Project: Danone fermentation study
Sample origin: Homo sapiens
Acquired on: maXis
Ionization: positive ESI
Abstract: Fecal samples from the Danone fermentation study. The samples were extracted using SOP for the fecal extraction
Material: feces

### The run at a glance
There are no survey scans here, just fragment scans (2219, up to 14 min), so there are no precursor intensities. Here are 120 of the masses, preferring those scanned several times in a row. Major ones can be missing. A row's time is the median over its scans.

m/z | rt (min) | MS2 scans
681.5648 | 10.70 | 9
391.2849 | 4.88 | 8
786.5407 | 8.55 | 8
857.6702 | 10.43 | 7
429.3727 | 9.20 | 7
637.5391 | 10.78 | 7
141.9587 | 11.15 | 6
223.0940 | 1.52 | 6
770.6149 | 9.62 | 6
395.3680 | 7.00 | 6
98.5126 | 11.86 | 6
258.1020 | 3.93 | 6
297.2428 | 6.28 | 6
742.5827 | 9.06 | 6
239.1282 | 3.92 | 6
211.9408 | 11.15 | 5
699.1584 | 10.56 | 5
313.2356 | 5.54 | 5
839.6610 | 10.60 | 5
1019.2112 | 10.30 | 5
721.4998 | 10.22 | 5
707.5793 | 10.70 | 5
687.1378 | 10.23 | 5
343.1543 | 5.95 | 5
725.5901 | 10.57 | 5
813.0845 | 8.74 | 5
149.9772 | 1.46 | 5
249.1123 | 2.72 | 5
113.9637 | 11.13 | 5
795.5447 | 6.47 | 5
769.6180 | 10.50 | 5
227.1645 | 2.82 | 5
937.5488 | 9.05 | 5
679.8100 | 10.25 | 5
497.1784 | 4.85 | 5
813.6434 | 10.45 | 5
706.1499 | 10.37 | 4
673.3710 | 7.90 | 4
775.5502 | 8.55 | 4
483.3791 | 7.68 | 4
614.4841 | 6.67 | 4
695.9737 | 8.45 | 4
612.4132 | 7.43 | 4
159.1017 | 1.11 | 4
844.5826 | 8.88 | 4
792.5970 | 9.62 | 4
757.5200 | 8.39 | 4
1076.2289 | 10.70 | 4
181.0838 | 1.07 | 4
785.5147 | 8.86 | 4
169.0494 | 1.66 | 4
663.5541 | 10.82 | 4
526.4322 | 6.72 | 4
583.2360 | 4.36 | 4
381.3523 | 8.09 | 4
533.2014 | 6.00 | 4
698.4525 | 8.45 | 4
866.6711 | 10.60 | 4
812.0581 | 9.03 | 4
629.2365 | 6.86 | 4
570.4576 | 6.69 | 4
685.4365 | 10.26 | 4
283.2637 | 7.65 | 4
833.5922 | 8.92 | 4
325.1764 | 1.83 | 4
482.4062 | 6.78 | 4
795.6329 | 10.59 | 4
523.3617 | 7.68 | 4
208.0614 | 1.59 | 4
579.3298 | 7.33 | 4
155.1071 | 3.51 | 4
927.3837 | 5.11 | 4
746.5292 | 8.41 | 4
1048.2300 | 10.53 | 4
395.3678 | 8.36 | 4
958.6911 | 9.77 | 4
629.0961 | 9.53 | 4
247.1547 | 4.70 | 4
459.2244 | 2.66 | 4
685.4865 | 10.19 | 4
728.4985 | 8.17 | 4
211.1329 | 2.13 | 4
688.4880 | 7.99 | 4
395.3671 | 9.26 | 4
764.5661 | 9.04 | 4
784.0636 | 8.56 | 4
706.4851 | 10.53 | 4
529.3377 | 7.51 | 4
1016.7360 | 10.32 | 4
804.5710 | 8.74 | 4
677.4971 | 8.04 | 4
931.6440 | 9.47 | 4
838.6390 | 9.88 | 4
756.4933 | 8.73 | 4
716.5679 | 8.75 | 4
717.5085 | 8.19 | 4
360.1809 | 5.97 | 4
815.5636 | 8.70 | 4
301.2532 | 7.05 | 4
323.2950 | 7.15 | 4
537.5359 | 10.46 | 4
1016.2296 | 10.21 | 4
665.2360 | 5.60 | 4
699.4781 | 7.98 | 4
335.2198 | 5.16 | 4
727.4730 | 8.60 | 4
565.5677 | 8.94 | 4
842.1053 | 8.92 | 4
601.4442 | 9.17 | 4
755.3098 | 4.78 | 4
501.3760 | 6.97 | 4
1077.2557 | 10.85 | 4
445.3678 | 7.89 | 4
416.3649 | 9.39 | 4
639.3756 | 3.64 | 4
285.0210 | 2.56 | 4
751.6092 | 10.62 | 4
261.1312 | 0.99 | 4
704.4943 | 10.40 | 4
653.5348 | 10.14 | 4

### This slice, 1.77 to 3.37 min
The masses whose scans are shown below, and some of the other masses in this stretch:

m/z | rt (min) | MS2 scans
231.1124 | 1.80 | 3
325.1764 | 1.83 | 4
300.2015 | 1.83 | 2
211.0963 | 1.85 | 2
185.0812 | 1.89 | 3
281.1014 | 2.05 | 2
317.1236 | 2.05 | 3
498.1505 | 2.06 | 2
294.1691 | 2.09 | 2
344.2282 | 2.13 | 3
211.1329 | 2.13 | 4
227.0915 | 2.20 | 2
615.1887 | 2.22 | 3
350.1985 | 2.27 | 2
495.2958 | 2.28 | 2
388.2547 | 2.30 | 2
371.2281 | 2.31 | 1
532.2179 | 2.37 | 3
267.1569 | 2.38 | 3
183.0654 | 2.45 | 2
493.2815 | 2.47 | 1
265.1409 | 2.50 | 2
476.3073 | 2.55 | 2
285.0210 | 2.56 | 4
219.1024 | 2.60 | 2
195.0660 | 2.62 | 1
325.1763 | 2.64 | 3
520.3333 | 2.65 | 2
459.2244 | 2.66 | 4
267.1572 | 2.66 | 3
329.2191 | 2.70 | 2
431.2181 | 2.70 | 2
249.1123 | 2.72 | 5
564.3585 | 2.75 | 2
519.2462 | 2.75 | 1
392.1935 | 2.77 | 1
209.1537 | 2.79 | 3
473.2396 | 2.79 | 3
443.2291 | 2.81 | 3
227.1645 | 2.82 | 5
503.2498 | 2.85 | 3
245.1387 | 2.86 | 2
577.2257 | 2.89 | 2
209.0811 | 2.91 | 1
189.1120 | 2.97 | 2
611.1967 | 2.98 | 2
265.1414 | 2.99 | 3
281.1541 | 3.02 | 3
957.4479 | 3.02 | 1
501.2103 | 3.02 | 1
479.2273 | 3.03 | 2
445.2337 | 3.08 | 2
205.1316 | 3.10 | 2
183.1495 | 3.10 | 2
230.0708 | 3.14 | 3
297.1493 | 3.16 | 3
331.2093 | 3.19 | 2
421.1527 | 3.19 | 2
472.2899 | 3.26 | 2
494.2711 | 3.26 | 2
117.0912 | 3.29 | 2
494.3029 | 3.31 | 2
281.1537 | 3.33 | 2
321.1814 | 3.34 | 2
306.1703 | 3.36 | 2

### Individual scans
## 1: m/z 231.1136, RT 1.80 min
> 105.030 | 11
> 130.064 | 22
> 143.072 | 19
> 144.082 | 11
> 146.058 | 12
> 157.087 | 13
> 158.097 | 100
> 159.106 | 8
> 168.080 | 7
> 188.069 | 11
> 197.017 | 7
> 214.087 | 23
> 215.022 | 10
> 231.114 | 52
Losses from the precursor: NH3 to 214.087. Likely formula C13H14N2O2 ([M+H]+, ion C13H15N2O2+). A better scan would help confirm this. (p = 0.76).
Ranked candidates for C13H14N2O2 [M+H]+:
Tetrahydroharman-3-carboxylic acid, CC1NC(C(=O)O)Cc2c1[nH]c1ccccc21 0.28
something else 0.72

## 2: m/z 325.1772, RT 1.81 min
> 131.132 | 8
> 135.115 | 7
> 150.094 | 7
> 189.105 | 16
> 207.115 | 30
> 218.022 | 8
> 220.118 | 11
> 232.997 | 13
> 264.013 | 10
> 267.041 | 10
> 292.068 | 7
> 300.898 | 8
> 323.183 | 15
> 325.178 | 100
No formula scored well. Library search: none.

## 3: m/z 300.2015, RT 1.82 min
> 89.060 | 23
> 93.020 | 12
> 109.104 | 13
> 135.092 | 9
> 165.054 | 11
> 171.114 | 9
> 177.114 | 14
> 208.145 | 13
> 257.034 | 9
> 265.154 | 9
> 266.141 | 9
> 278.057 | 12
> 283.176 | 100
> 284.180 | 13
Losses from the precursor: NH3 to 283.176. Tentatively Hexaethylene glycol, OCCOCCOCCOCCOCCOCCO (C12H26O7, [M+NH4]+). A better scan would help confirm this. (p = 0.54).
Ranked candidates for C12H26O7 [M+NH4]+:
Hexaethylene glycol, OCCOCCOCCOCCOCCOCCO 0.54
something else 0.46

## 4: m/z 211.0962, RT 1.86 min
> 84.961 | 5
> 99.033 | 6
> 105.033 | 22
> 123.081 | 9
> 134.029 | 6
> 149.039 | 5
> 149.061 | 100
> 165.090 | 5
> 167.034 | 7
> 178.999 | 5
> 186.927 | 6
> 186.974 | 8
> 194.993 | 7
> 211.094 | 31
Composition C11H15O4+; not identified further. A better scan would help confirm this. Some main peaks are unassigned, so the spectrum may be mixed.

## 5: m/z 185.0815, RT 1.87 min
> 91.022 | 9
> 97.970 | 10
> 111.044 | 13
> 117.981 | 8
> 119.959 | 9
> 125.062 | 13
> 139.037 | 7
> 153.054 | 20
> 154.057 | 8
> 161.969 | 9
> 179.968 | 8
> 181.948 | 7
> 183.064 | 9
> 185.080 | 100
Tentatively 3,4,5-Trimethoxyphenol, COc1cc(O)cc(OC)c1OC or a related isomer (C9H12O4, [M+H]+).

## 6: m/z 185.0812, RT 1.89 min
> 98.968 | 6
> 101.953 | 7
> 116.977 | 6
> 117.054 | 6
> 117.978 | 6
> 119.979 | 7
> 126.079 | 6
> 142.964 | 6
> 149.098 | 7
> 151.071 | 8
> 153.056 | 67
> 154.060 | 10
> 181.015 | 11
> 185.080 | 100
Losses from the precursor: CH4O to 153.056. Likely formula C9H12O4 ([M+H]+, ion C9H13O4+).

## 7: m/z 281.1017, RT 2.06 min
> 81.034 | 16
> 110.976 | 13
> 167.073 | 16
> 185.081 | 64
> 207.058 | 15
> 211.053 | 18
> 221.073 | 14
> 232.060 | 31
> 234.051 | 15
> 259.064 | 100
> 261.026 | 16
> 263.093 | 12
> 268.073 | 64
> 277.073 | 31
Fragments with one fitting formula: 81.034 C5H5O+. No formula scored well. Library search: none.

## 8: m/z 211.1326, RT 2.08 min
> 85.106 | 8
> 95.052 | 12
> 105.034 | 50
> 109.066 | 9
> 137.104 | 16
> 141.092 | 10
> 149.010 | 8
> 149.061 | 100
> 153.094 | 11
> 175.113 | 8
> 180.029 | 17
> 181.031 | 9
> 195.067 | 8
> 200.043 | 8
Composition C12H19O3+; not identified further. A better scan would help confirm this.

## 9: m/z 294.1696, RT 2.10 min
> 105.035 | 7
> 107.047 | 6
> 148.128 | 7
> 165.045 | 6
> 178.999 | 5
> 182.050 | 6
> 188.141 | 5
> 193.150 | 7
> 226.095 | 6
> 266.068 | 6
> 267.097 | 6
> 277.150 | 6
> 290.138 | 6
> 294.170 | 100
Tentative composition C16H24NO4+. Another ion of the same compound would help confirm this.

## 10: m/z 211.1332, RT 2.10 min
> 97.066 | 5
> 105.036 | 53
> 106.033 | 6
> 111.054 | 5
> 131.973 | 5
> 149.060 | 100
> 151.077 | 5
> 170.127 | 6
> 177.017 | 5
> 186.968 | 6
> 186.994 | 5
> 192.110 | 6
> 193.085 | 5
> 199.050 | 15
Likely formula C12H18O3 ([M+H]+, ion C12H19O3+). A better scan would help confirm this. (p = 0.78).
Ranked candidates for C12H18O3 [M+H]+:
CC(=O)C=CC1C2(C)CC(O)CC1(C)O2 0.10
something else 0.90

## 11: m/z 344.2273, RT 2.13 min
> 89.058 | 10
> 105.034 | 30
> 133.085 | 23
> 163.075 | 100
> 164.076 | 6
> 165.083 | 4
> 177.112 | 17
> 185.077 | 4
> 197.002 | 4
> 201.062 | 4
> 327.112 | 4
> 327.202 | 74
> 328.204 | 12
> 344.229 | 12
Fragment formulas: 327.202 C14H31O8+, 163.075 C10H11O2+. [M+NH4]+ of C14H30O8, probably heptaethylene glycol, OCCOCCOCCOCCOCCOCCOCCO. (p = 0.89). Class: Organooxygen compounds.
Ranked candidates for C14H30O8 [M+NH4]+:
heptaethylene glycol, OCCOCCOCCOCCOCCOCCOCCO 0.89
something else 0.11

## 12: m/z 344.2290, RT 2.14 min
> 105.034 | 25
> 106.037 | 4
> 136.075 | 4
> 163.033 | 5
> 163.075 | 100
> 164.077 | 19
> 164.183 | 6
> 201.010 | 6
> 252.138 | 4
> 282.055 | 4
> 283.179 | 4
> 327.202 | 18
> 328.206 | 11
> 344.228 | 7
Losses from the precursor: NH3 to 327.202. Tentatively heptaethylene glycol, OCCOCCOCCOCCOCCOCCOCCO (C14H30O8, [M+NH4]+). A better scan would help confirm this. (p = 0.52).
Ranked candidates for C14H30O8 [M+NH4]+:
heptaethylene glycol, OCCOCCOCCOCCOCCOCCOCCO 0.52
something else 0.48

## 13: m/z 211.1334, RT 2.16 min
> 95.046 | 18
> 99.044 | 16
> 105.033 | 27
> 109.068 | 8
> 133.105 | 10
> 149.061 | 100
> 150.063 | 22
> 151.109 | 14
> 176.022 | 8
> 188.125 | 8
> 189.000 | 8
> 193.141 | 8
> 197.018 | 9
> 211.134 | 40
Composition C12H19O3+; not identified further. A better scan would help confirm this.

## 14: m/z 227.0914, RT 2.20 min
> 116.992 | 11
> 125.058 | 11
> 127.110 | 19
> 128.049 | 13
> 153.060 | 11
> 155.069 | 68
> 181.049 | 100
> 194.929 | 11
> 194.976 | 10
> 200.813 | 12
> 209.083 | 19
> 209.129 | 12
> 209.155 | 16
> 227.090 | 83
Losses from the precursor: C2H6O to 181.049. Likely formula C11H14O5 ([M+H]+, ion C11H15O5+).

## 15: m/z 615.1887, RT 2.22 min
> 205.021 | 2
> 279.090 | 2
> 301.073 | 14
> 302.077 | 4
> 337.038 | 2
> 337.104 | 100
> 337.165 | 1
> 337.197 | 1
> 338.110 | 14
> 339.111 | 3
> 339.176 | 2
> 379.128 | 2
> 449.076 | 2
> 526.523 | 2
No formula scored well. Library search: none.

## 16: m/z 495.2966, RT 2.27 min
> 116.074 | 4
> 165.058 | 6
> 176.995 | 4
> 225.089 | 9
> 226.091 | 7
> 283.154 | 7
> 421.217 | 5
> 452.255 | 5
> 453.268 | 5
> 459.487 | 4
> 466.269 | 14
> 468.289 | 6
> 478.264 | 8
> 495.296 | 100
Composition C28H39N4O4+; not identified further. A better scan would help confirm this.

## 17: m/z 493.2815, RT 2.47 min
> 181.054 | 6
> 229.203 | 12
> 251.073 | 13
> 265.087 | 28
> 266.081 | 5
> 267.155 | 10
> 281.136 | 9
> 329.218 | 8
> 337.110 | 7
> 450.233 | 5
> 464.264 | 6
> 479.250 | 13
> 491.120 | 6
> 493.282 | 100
Composition C28H37N4O4+; not identified further. A better scan would help confirm this.

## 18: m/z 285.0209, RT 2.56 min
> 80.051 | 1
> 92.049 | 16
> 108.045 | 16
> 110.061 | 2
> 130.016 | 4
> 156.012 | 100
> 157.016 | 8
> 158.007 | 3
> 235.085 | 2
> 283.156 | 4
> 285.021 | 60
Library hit: Sulfachloropyridazine; C10H9ClN4O2S; [M+H]+; c1cc(NS(=O)(=O)c2ccc(N)cc2)nnc1Cl. Could also be Sulfaclozine (Nc1ccc(S(=O)(=O)Nc2cncc(Cl)n2)cc1).

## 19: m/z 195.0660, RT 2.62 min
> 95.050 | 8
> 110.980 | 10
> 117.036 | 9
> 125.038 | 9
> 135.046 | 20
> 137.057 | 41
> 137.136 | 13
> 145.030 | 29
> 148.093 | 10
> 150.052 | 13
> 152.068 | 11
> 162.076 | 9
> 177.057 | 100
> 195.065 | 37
Likely formula C10H10O4 ([M+H]+, ion C10H11O4+).

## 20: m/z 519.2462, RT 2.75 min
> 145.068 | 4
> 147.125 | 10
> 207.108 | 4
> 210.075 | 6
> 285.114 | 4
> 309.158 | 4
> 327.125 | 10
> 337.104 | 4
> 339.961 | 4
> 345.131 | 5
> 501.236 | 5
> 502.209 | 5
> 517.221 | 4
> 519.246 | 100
Losses from the precursor: H2O to 501.236. No formula scored well. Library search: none.

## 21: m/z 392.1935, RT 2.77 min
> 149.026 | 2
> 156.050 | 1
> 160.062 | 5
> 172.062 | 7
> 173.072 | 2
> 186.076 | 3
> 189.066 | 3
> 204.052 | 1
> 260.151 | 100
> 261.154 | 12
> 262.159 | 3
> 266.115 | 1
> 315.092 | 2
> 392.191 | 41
Likely formula C18H25N5O5 ([M+H]+, ion C18H26N5O5+). (p = 0.96).
Ranked candidates for C18H25N5O5 [M+H]+:
CCCCCC(O)c1cnc2c3ncn(C4OC(CO)C(O)C4O)c3ncn12 (in silico) 0.19
CCCCCC(O)C#Cc1nc(N)c2ncn(C3OC(CO)C(O)C3O)c2n1 0.12
something else 0.69

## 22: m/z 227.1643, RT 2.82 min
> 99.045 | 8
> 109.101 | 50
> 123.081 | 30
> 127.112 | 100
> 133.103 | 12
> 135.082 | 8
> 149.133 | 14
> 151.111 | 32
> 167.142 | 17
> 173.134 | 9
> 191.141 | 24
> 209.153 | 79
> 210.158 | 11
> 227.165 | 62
Composition C13H23O3+; not identified further. (p = 1.00)

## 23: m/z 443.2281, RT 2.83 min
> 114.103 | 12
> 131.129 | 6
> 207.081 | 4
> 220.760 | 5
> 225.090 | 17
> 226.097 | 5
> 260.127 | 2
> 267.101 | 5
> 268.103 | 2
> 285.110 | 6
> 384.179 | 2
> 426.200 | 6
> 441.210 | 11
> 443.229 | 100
Losses from the precursor: NH3 to 426.200. Likely formula C23H30N4O5 ([M+H]+, ion C23H31N4O5+). (p = 0.82)

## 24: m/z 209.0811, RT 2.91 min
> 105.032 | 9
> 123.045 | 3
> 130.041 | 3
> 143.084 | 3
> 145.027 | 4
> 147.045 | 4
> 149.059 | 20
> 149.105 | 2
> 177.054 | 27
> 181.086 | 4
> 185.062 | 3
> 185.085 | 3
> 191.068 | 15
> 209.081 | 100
Composition C11H13O4+; not identified further. (p = 1.00).
Ranked candidates for C11H12O4 [M+H]+:
COC(=O)C1=CC2OC1(C)C1(CC1)C2=O 0.15
Sinapaldehyde, COc1cc(C=CC=O)cc(OC)c1O 0.03
7a-methoxy-2,2-dimethyl-1-benzofuran-4,7-dione, COC12OC(C)(C)C=C1C(=O)C=CC2=O 0.03
something else 0.79

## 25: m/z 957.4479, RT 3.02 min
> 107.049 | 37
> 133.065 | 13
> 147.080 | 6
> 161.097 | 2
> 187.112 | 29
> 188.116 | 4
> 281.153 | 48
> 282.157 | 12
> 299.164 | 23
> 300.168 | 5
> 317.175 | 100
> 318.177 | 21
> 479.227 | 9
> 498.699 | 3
Composition C50H69O18+; not identified further. (p = 0.94)

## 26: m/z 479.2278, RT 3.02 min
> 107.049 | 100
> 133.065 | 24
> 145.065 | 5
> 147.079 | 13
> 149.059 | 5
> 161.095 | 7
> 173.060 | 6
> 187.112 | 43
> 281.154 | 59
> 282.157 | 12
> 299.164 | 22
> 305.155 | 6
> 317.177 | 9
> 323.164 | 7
Losses from the precursor: C6H12O6 to 299.164. Tentatively OCC1OC(OC(CCc2ccc(O)cc2)CC(O)CCc2ccc(O)cc2)C(O)C(O)C1O or a related isomer (C25H34O9, [M+H]+). (p = 0.52).
Ranked candidates for C25H34O9 [M+H]+:
OCC1OC(OC(CCc2ccc(O)cc2)CC(O)CCc2ccc(O)cc2)C(O)C(O)C1O 0.32
OCC1OC(OC(CCc2ccc(O)cc2)C(O)CCCc2ccc(O)cc2)C(O)C(O)C1O 0.04
something else 0.64

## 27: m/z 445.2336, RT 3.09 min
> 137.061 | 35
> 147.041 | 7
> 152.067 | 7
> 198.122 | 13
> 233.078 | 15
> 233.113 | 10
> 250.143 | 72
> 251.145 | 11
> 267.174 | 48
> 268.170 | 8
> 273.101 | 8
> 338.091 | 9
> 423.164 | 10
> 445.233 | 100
Likely formula C24H32N2O6 ([M+H]+, ion C24H33N2O6+). A better scan would help confirm this. (p = 0.75).
Ranked candidates for C24H32N2O6 [M+H]+:
JBIR-94, COc1cc(CCC(=O)NCCCCNC(=O)CCc2ccc(O)c(OC)c2)ccc1O 0.31
something else 0.69

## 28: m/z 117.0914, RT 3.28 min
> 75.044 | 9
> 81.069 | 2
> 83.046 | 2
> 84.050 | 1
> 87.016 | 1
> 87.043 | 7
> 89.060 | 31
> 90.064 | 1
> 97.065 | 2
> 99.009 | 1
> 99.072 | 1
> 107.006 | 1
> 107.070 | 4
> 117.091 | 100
Likely formula C6H12O2 ([M+H]+, ion C6H13O2+). (p = 0.99).
Ranked candidates for C6H12O2 [M+H]+:
hexanoate, CCCCCC(=O)O 0.37
4-Methylvaleric acid, CC(C)CCC(=O)O 0.07
2-Methylvaleric Acid, CCCC(C)C(=O)O 0.04
2,2-dimethylbutyric acid, CCC(C)(C)C(=O)O 0.03
2-ethylbutyric acid, CCC(CC)C(=O)O 0.03
something else 0.46

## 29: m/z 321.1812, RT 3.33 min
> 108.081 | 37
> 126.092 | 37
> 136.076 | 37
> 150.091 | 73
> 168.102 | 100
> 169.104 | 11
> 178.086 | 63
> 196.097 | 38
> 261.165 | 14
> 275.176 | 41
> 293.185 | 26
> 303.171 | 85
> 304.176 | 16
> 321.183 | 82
Assigned ions: 303.171 C17H23N2O3+, 275.176 C16H23N2O2+, 196.097 C10H14NO3+, 178.086 C10H12NO2+, 168.102 C9H14NO2+, 150.091 C9H12NO+. Likely formula C17H24N2O4 ([M+H]+, ion C17H25N2O4+). (p = 0.90)

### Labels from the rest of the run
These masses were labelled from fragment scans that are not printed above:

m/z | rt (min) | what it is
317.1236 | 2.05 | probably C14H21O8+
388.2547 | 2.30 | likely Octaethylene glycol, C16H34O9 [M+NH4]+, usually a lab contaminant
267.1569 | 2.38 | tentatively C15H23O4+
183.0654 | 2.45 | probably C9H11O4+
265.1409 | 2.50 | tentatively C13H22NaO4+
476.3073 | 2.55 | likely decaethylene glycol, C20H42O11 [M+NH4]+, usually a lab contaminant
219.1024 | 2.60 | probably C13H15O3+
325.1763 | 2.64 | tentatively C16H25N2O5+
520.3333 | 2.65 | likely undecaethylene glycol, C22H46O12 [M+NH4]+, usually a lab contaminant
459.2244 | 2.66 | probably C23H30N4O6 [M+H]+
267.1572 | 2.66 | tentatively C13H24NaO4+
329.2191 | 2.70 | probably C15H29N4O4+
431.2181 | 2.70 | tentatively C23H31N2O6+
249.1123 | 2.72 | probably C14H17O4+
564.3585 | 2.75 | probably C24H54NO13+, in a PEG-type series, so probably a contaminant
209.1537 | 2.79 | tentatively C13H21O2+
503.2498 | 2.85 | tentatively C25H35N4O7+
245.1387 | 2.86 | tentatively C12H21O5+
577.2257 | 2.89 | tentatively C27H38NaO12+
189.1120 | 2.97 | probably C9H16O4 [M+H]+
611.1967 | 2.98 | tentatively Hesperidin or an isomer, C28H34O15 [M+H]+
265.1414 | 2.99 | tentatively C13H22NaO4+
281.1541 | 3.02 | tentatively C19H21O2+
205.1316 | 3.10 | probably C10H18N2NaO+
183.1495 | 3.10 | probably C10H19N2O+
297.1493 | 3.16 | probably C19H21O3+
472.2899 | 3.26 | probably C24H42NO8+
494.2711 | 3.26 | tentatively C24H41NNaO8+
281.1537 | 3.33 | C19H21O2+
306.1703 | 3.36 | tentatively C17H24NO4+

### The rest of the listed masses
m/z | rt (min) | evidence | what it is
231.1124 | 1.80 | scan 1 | probably C13H14N2O2 [M+H]+
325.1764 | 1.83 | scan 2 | unknown
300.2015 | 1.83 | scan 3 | tentatively Hexaethylene glycol, C12H26O7 [M+NH4]+, usually a lab contaminant
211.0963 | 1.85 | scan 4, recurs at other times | probably C11H15O4+ (the spectrum may be mixed) (perhaps background, or a peak's tail)
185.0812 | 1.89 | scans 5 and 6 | tentatively 3,4,5-Trimethoxyphenol or an isomer, C9H12O4 [M+H]+
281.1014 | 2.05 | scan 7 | unknown
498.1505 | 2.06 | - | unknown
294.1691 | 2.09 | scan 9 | tentatively C16H24NO4+
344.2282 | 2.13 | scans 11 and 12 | likely heptaethylene glycol, C14H30O8 [M+NH4]+, usually a lab contaminant
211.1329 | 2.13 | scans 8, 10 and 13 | probably C12H18O3 [M+H]+
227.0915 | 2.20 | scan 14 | probably C11H14O5 [M+H]+
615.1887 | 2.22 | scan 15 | unknown
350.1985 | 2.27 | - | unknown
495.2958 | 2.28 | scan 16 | probably C28H39N4O4+
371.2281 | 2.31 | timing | probably [M+H]+ of the molecule that gives 388.2547 (likely Octaethylene glycol), usually a lab contaminant
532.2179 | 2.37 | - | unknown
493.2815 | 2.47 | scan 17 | probably C28H37N4O4+
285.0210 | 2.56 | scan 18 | putatively Sulfachloropyridazine or an isomer, C10H9ClN4O2S [M+H]+, often an added standard
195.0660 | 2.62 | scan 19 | probably C10H10O4 [M+H]+
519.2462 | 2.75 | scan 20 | unknown
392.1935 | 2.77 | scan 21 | probably C18H25N5O5 [M+H]+
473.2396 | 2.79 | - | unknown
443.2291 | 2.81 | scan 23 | probably C23H30N4O5 [M+H]+
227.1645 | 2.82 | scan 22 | C13H23O3+
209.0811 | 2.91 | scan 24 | C11H13O4+
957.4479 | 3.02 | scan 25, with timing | probably [2M+H]+ of the molecule that gives 479.2273 (C25H34O9)
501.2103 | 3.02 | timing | probably [M+Na]+ of the molecule that gives 479.2273 (C25H34O9)
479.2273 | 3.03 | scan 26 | tentatively OCC1OC(OC(CCc2ccc(O)cc2)CC(O)CCc2ccc(O)cc2)C(O)C(O)C1O or an isomer, C25H34O9 [M+H]+
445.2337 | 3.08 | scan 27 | probably C24H32N2O6 [M+H]+
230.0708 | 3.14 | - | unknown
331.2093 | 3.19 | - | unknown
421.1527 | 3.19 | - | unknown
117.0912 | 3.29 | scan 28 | probably C6H12O2 [M+H]+
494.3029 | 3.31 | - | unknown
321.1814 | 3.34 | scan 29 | probably C17H24N2O4 [M+H]+

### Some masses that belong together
- At 2.30 min, 2 masses probably come from one molecule, likely Octaethylene glycol (C16H34O9), usually a lab contaminant: 388.2547 [M+NH4]+ and 371.2281 [M+H]+.
- At 3.03 min, 3 masses probably come from one molecule, tentatively OCC1OC(OC(CCc2ccc(O)cc2)CC(O)CCc2ccc(O)cc2)C(O)C(O)C1O or an isomer (C25H34O9): 479.2273 [M+H]+, 501.2103 [M+Na]+ and 957.4479 [2M+H]+.